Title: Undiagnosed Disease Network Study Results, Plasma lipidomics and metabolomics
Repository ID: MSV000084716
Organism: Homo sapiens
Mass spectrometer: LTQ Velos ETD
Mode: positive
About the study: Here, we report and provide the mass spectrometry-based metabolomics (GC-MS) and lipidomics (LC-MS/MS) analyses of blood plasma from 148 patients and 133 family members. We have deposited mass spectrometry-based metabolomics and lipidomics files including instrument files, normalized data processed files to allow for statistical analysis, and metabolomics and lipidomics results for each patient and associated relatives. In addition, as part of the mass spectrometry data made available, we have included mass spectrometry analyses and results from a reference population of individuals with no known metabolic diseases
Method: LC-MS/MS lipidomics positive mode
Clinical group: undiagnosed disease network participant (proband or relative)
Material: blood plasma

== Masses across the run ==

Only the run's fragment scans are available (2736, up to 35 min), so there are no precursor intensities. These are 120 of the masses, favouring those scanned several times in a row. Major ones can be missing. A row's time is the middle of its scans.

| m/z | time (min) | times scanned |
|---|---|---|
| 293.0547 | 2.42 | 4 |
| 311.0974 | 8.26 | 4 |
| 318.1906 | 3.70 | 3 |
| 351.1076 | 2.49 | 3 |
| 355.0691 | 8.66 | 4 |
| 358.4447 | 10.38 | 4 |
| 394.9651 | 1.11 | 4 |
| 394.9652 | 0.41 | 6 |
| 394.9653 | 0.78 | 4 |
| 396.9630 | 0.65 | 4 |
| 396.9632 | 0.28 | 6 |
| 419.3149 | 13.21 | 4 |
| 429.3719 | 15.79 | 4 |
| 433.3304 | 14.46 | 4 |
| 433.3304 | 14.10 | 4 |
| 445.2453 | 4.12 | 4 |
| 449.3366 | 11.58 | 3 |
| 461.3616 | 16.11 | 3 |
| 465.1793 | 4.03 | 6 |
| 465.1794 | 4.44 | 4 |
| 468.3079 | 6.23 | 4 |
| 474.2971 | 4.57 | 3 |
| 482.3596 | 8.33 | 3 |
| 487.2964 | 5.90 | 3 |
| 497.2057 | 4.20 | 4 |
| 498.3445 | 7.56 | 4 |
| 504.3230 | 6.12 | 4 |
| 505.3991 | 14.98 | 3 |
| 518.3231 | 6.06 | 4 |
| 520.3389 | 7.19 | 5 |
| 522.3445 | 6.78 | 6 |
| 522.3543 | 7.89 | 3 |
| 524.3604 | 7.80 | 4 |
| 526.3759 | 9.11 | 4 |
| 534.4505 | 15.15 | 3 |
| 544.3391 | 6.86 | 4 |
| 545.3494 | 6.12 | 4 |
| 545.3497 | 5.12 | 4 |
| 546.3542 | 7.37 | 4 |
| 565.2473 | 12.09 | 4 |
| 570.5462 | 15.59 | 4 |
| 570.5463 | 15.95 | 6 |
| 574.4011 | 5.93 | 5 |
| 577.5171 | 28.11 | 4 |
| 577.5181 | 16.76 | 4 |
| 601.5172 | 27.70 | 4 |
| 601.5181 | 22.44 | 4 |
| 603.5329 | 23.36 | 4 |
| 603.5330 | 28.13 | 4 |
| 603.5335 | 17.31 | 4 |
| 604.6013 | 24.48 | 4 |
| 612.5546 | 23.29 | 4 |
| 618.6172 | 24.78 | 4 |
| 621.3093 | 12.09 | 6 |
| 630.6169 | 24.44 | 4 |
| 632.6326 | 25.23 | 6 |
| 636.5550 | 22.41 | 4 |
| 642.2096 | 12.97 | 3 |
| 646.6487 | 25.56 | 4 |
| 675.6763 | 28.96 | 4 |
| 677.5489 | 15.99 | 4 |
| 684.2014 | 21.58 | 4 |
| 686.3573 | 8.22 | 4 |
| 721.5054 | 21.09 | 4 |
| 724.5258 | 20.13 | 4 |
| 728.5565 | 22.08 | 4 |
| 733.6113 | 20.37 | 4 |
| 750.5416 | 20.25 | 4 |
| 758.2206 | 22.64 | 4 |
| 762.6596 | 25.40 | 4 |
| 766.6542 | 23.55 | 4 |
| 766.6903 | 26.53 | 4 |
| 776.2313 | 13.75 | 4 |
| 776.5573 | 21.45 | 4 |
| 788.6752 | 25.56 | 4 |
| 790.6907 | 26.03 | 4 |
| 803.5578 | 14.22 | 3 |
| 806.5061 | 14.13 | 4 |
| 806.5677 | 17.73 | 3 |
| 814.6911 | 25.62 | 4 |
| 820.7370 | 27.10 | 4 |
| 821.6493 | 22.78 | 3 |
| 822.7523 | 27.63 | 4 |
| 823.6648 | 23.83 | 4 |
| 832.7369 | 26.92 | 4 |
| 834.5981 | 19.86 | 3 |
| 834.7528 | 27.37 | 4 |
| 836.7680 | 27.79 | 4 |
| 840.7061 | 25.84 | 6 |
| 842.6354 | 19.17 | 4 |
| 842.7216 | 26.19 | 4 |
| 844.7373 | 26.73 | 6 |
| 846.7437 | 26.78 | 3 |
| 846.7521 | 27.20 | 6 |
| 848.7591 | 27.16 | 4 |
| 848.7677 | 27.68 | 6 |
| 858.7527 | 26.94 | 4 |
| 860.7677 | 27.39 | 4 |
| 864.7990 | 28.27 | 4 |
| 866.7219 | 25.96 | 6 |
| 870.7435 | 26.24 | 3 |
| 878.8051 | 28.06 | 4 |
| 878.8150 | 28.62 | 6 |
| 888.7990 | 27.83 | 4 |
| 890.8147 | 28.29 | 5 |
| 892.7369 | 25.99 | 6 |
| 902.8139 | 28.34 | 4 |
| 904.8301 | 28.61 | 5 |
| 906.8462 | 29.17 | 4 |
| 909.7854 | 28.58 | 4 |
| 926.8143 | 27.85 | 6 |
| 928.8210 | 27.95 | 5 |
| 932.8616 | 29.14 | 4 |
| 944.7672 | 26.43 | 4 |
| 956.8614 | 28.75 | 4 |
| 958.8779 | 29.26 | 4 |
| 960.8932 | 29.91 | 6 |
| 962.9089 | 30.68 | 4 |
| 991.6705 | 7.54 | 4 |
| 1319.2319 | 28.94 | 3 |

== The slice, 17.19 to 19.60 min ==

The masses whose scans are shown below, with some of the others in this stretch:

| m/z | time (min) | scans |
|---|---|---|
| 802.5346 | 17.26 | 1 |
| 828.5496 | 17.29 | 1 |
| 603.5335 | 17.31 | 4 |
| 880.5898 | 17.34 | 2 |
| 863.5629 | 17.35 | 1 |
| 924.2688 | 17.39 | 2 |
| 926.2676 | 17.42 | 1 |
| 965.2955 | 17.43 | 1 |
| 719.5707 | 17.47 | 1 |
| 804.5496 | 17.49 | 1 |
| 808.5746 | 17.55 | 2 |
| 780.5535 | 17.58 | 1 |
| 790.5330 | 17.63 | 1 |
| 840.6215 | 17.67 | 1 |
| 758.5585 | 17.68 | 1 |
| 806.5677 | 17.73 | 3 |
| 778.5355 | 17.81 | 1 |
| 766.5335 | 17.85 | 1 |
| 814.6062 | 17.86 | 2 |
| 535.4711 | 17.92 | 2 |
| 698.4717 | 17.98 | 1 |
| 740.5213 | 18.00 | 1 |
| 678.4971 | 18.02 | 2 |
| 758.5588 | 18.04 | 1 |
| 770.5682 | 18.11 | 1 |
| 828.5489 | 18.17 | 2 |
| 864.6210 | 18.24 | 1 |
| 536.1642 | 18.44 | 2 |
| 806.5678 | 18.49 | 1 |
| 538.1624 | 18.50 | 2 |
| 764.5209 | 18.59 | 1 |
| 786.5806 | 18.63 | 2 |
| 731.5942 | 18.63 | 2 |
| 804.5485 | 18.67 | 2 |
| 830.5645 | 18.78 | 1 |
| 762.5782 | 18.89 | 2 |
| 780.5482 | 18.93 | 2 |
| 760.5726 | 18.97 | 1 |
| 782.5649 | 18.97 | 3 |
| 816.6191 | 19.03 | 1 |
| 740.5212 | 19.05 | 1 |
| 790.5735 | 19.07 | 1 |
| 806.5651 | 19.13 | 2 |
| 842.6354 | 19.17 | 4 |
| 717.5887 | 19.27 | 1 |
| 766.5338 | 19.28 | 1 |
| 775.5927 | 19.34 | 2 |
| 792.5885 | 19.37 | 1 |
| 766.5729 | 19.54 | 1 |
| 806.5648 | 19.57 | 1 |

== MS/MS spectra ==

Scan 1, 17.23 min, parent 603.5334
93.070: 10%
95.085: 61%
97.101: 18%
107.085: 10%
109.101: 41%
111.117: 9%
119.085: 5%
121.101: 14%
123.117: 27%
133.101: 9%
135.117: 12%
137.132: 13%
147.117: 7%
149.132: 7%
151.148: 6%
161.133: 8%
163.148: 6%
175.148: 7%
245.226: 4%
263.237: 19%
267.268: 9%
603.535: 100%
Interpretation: Ion C39H71O4+, likely [M+H-H2O]+ of C39H72O5; structure open. (p = 0.92). Class: Glycerolipids.
Annotated peaks:
93.070 C7H9+
95.085 C7H11+
97.101 C7H13+
107.085 C8H11+
109.101 C8H13+
111.117 C8H15+
119.085 C9H11+
121.101 C9H13+
123.117 C9H15+
133.101 C10H13+
135.117 C10H15+
137.132 C10H17+
147.117 C11H15+
149.132 C11H17+
151.148 C11H19+
161.133 C12H17+
163.148 C12H19+
175.148 C13H19+
245.226 C18H29+
263.237 C18H31O+
267.268 C18H35O+
603.535 C39H71O4+ (precursor)

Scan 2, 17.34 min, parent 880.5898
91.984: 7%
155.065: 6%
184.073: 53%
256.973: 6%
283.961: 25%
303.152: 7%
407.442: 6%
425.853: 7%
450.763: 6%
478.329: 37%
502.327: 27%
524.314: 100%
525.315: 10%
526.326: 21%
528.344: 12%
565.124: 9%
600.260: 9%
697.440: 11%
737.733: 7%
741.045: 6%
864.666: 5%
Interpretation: Best ion formula, uncertain: C45H87NO13P+. A better scan would help confirm this. (p = 0.69).
Annotated peaks:
184.073 C5H15NO4P+
528.344 C28H51NO6P+

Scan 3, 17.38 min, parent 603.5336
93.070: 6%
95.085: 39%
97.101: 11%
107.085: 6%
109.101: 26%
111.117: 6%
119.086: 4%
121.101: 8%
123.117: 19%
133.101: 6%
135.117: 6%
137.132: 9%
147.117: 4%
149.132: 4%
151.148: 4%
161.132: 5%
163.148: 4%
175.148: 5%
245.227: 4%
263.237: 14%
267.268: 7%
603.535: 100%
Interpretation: Ion C39H71O4+, likely [M+H-H2O]+ of C39H72O5; structure open. (p = 0.92). Class: Glycerolipids.
Annotated peaks:
93.070 C7H9+
95.085 C7H11+
97.101 C7H13+
107.085 C8H11+
109.101 C8H13+
111.117 C8H15+
119.086 C9H11+
121.101 C9H13+
123.117 C9H15+
133.101 C10H13+
135.117 C10H15+
137.132 C10H17+
147.117 C11H15+
149.132 C11H17+
151.148 C11H19+
161.132 C12H17+
163.148 C12H19+
175.148 C13H19+
245.227 C18H29+
263.237 C18H31O+
267.268 C18H35O+
603.535 C39H71O4+ (precursor)

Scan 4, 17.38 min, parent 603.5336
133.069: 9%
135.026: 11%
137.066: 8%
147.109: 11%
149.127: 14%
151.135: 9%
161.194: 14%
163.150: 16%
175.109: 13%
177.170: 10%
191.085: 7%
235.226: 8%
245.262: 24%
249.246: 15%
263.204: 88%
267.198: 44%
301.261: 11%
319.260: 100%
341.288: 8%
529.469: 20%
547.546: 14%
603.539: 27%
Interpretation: Best ion formula, uncertain: C39H71O4+. A better scan would help confirm this. Much of the strong signal is not assigned to this ion.

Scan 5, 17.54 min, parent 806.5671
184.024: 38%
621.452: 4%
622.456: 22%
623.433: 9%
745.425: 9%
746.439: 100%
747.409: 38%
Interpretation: Best ion formula, uncertain: C46H81NO8P+. A better scan would help confirm this. Much of the strong signal is not assigned to this ion.

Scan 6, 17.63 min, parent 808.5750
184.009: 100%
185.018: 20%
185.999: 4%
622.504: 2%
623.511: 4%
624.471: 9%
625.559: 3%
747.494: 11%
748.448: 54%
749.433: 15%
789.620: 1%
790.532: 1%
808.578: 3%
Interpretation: Best ion formula, uncertain: C46H81NO8P+. What was isolated is the M+2 isotope of that ion.

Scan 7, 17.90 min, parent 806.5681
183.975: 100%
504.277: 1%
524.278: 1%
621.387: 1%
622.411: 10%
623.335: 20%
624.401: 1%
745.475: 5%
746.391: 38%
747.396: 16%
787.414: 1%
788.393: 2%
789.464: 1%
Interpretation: Best ion formula, uncertain: C46H81NO8P+. A better scan would help confirm this. Much of the strong signal is not assigned to this ion.

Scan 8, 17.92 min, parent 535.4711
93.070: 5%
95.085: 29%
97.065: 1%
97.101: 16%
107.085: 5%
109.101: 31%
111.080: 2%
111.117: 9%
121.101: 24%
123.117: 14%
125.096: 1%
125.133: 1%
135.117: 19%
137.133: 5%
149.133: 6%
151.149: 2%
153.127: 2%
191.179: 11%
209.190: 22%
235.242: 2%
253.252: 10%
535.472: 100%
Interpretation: Ion formula C34H63O4+; adduct and structure open. (p = 0.95). Class: Glycerolipids.
Annotated peaks:
93.070 C7H9+
95.085 C7H11+
97.065 C6H9O+
97.101 C7H13+
107.085 C8H11+
109.101 C8H13+
111.080 C7H11O+
111.117 C8H15+
121.101 C9H13+
123.117 C9H15+
125.096 C8H13O+
125.133 C9H17+
135.117 C10H15+
137.133 C10H17+
149.133 C11H17+
151.149 C11H19+
153.127 C10H17O+
191.179 C14H23+
209.190 C14H25O+
235.242 C17H31+
253.252 C17H33O+
535.472 C34H63O4+ (precursor)

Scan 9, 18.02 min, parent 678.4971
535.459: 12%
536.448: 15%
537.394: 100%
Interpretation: Best ion formula, uncertain: C36H71NO8P+. What was isolated is the M+2 isotope of that ion.

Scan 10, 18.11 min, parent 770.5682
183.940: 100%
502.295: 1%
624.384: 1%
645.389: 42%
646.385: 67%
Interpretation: Best ion formula, uncertain: C43H81NO8P+. Much of the strong signal is not assigned to this ion.

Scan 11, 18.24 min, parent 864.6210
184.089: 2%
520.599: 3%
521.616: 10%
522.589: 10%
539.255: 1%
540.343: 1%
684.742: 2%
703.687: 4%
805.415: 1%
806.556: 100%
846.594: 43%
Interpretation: Best ion formula, uncertain: C46H88NO13+. What was isolated is the M+2 isotope of that ion.

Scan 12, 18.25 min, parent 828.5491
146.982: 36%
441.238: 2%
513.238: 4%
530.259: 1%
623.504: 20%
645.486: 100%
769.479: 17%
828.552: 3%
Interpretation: Ion C46H80NNaO8P+, likely [M+Na]+ of C46H80NO8P; structure open. (p = 0.98). Class: Glycerophospholipids.
Annotated peaks:
146.982 C2H5NaO4P+
513.238 C27H39NaO6P+
623.504 C41H67O4+
769.479 C43H71NaO8P+ (loss of C3H9N)
828.552 C46H80NNaO8P+ (precursor)

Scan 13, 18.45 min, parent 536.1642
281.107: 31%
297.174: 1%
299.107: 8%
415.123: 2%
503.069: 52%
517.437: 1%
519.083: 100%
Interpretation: Likely siloxane background ion. A better scan would help confirm this. (p = 0.93)

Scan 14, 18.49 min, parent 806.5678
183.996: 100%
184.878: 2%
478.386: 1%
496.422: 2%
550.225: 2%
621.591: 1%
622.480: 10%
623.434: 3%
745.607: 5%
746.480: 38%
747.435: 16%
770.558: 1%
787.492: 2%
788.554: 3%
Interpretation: Ion formula C46H81NO8P+; adduct and structure open. A better scan would help confirm this.

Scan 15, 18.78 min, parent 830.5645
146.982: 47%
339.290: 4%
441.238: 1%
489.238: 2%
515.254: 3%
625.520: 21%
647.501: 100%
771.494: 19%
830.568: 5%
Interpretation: Ion C46H82NNaO8P+, likely [M+Na]+ of C46H82NO8P; structure open. (p = 0.78). Class: Glycerophospholipids.
Annotated peaks:
146.982 C2H5NaO4P+
625.520 C41H69O4+
771.494 C43H73NaO8P+ (loss of C3H9N)
830.568 C46H82NNaO8P+ (precursor)

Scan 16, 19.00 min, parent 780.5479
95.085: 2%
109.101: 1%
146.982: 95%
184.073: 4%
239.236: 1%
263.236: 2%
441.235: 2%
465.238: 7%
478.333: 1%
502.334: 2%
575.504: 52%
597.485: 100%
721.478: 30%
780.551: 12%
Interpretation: Ion C42H80NNaO8P+, likely [M+Na]+ of C42H80NO8P; structure open. (p = 0.83). Class: Glycerophospholipids.
Annotated peaks:
146.982 C2H5NaO4P+
465.238 C23H39NaO6P+
575.504 C37H67O4+
721.478 C39H71NaO8P+ (loss of C3H9N)
780.551 C42H80NNaO8P+ (precursor)

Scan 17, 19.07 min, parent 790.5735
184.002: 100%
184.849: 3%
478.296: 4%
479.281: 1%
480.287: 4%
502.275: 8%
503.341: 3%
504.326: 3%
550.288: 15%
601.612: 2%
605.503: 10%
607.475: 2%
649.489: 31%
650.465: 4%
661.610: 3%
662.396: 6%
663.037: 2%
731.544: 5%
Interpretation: Best ion formula, uncertain: C46H81NO7P+. A better scan would help confirm this. (p = 0.82).
Annotated peaks:
605.503 C38H70O3P+ (loss of C8H11NO4)

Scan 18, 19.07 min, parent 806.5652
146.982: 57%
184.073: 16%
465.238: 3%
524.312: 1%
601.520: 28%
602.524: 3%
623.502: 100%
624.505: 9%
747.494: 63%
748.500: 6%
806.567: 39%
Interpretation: Best ion formula, uncertain: C44H82NNaO8P+. (p = 0.74). Class: Glycerophospholipids.
Annotated peaks:
146.982 C2H5NaO4P+
601.520 C39H69O4+
747.494 C41H73NaO8P+ (loss of C3H9N)
806.567 C44H82NNaO8P+ (precursor)

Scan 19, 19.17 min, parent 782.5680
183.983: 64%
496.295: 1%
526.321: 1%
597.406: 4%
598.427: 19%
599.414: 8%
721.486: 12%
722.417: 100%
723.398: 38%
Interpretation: Best ion formula, uncertain: C44H81NO8P+. A better scan would help confirm this. Much of the strong signal is not assigned to this ion.

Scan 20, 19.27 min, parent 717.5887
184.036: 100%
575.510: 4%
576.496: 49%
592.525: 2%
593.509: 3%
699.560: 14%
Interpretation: Best ion formula, uncertain: C40H82N2O6P+. A better scan would help confirm this.

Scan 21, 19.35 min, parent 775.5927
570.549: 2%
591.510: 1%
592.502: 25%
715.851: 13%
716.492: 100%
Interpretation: Best ion formula, uncertain: C42H84N2O8P+. A better scan would help confirm this. Much of the strong signal is not assigned to this ion.

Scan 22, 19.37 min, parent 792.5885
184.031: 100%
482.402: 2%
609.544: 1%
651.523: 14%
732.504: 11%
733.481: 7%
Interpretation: Probably PC 38:4, C46H84NO8P, as [M+H-H2O]+. (p = 0.72).
Annotated peaks:
651.523 C42H69NO4+•

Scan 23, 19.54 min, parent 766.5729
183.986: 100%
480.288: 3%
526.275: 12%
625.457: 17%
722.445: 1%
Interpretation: Best ion formula, uncertain: C44H81NO7P+. A better scan would help confirm this.

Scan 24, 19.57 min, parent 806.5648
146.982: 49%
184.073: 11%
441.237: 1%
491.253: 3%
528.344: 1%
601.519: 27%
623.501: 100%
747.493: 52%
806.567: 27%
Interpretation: Probably PC 36:3, C44H82NO8P, as [M+Na]+. (p = 0.84).
Annotated peaks:
146.982 C2H5NaO4P+
601.519 C39H69O4+
747.493 C41H73NaO8P+ (loss of C3H9N)
806.567 C44H82NNaO8P+ (precursor)

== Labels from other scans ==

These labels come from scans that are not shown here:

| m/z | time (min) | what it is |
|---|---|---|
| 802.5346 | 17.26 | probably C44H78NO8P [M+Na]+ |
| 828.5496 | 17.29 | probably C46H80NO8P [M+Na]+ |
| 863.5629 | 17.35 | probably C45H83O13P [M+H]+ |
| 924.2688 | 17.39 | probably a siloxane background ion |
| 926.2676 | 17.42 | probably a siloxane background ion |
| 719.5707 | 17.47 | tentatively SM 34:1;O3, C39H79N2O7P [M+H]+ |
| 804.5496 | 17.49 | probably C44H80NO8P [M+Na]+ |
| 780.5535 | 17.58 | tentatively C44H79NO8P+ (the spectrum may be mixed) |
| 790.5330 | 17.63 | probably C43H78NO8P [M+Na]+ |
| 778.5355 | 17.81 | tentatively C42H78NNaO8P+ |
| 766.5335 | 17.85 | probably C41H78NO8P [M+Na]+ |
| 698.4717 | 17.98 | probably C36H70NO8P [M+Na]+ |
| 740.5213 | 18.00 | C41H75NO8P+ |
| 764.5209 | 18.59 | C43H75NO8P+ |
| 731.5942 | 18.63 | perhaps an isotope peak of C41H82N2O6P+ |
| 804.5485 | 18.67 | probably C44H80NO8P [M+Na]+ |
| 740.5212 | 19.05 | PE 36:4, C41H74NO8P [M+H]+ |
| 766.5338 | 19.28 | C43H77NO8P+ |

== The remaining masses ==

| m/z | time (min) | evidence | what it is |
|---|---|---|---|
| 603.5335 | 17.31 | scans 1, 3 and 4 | probably C39H72O5 [M+H-H2O]+ |
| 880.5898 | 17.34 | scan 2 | tentatively C45H87NO13P+ |
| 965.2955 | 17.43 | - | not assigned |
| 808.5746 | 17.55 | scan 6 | perhaps an isotope peak of C46H81NO8P+ |
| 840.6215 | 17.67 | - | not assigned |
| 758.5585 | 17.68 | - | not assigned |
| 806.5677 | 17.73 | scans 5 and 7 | tentatively C46H81NO8P+ (the spectrum may be mixed) |
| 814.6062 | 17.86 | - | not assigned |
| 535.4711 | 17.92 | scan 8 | C34H63O4+ |
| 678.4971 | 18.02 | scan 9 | perhaps an isotope peak of C36H71NO8P+ |
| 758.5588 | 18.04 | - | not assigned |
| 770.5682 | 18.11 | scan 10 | tentatively C43H81NO8P+ (the spectrum may be mixed) |
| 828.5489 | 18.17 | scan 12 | probably C46H80NO8P [M+Na]+ |
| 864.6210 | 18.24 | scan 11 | perhaps an isotope peak of C46H88NO13+ |
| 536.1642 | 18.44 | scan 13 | probably a siloxane background ion |
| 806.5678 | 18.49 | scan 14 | probably C46H81NO8P+ |
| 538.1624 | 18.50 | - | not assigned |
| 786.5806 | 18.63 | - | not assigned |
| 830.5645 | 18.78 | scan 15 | probably C46H82NO8P [M+Na]+ |
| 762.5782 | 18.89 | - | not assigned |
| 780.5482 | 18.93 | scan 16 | probably C42H80NO8P [M+Na]+ |
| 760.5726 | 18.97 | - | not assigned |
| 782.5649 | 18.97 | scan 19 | tentatively C44H81NO8P+ (the spectrum may be mixed) |
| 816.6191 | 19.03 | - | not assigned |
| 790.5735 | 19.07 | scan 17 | tentatively C46H81NO7P+ |
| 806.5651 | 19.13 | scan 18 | tentatively C44H82NNaO8P+ |
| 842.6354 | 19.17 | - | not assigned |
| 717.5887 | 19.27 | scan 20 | tentatively C40H82N2O6P+ |
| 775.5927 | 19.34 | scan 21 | tentatively C42H84N2O8P+ (the spectrum may be mixed) |
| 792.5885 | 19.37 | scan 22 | likely PC 38:4, C46H84NO8P [M+H-H2O]+ |
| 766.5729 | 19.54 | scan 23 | tentatively C44H81NO7P+ |
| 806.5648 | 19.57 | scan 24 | likely PC 36:3, C44H82NO8P [M+Na]+ |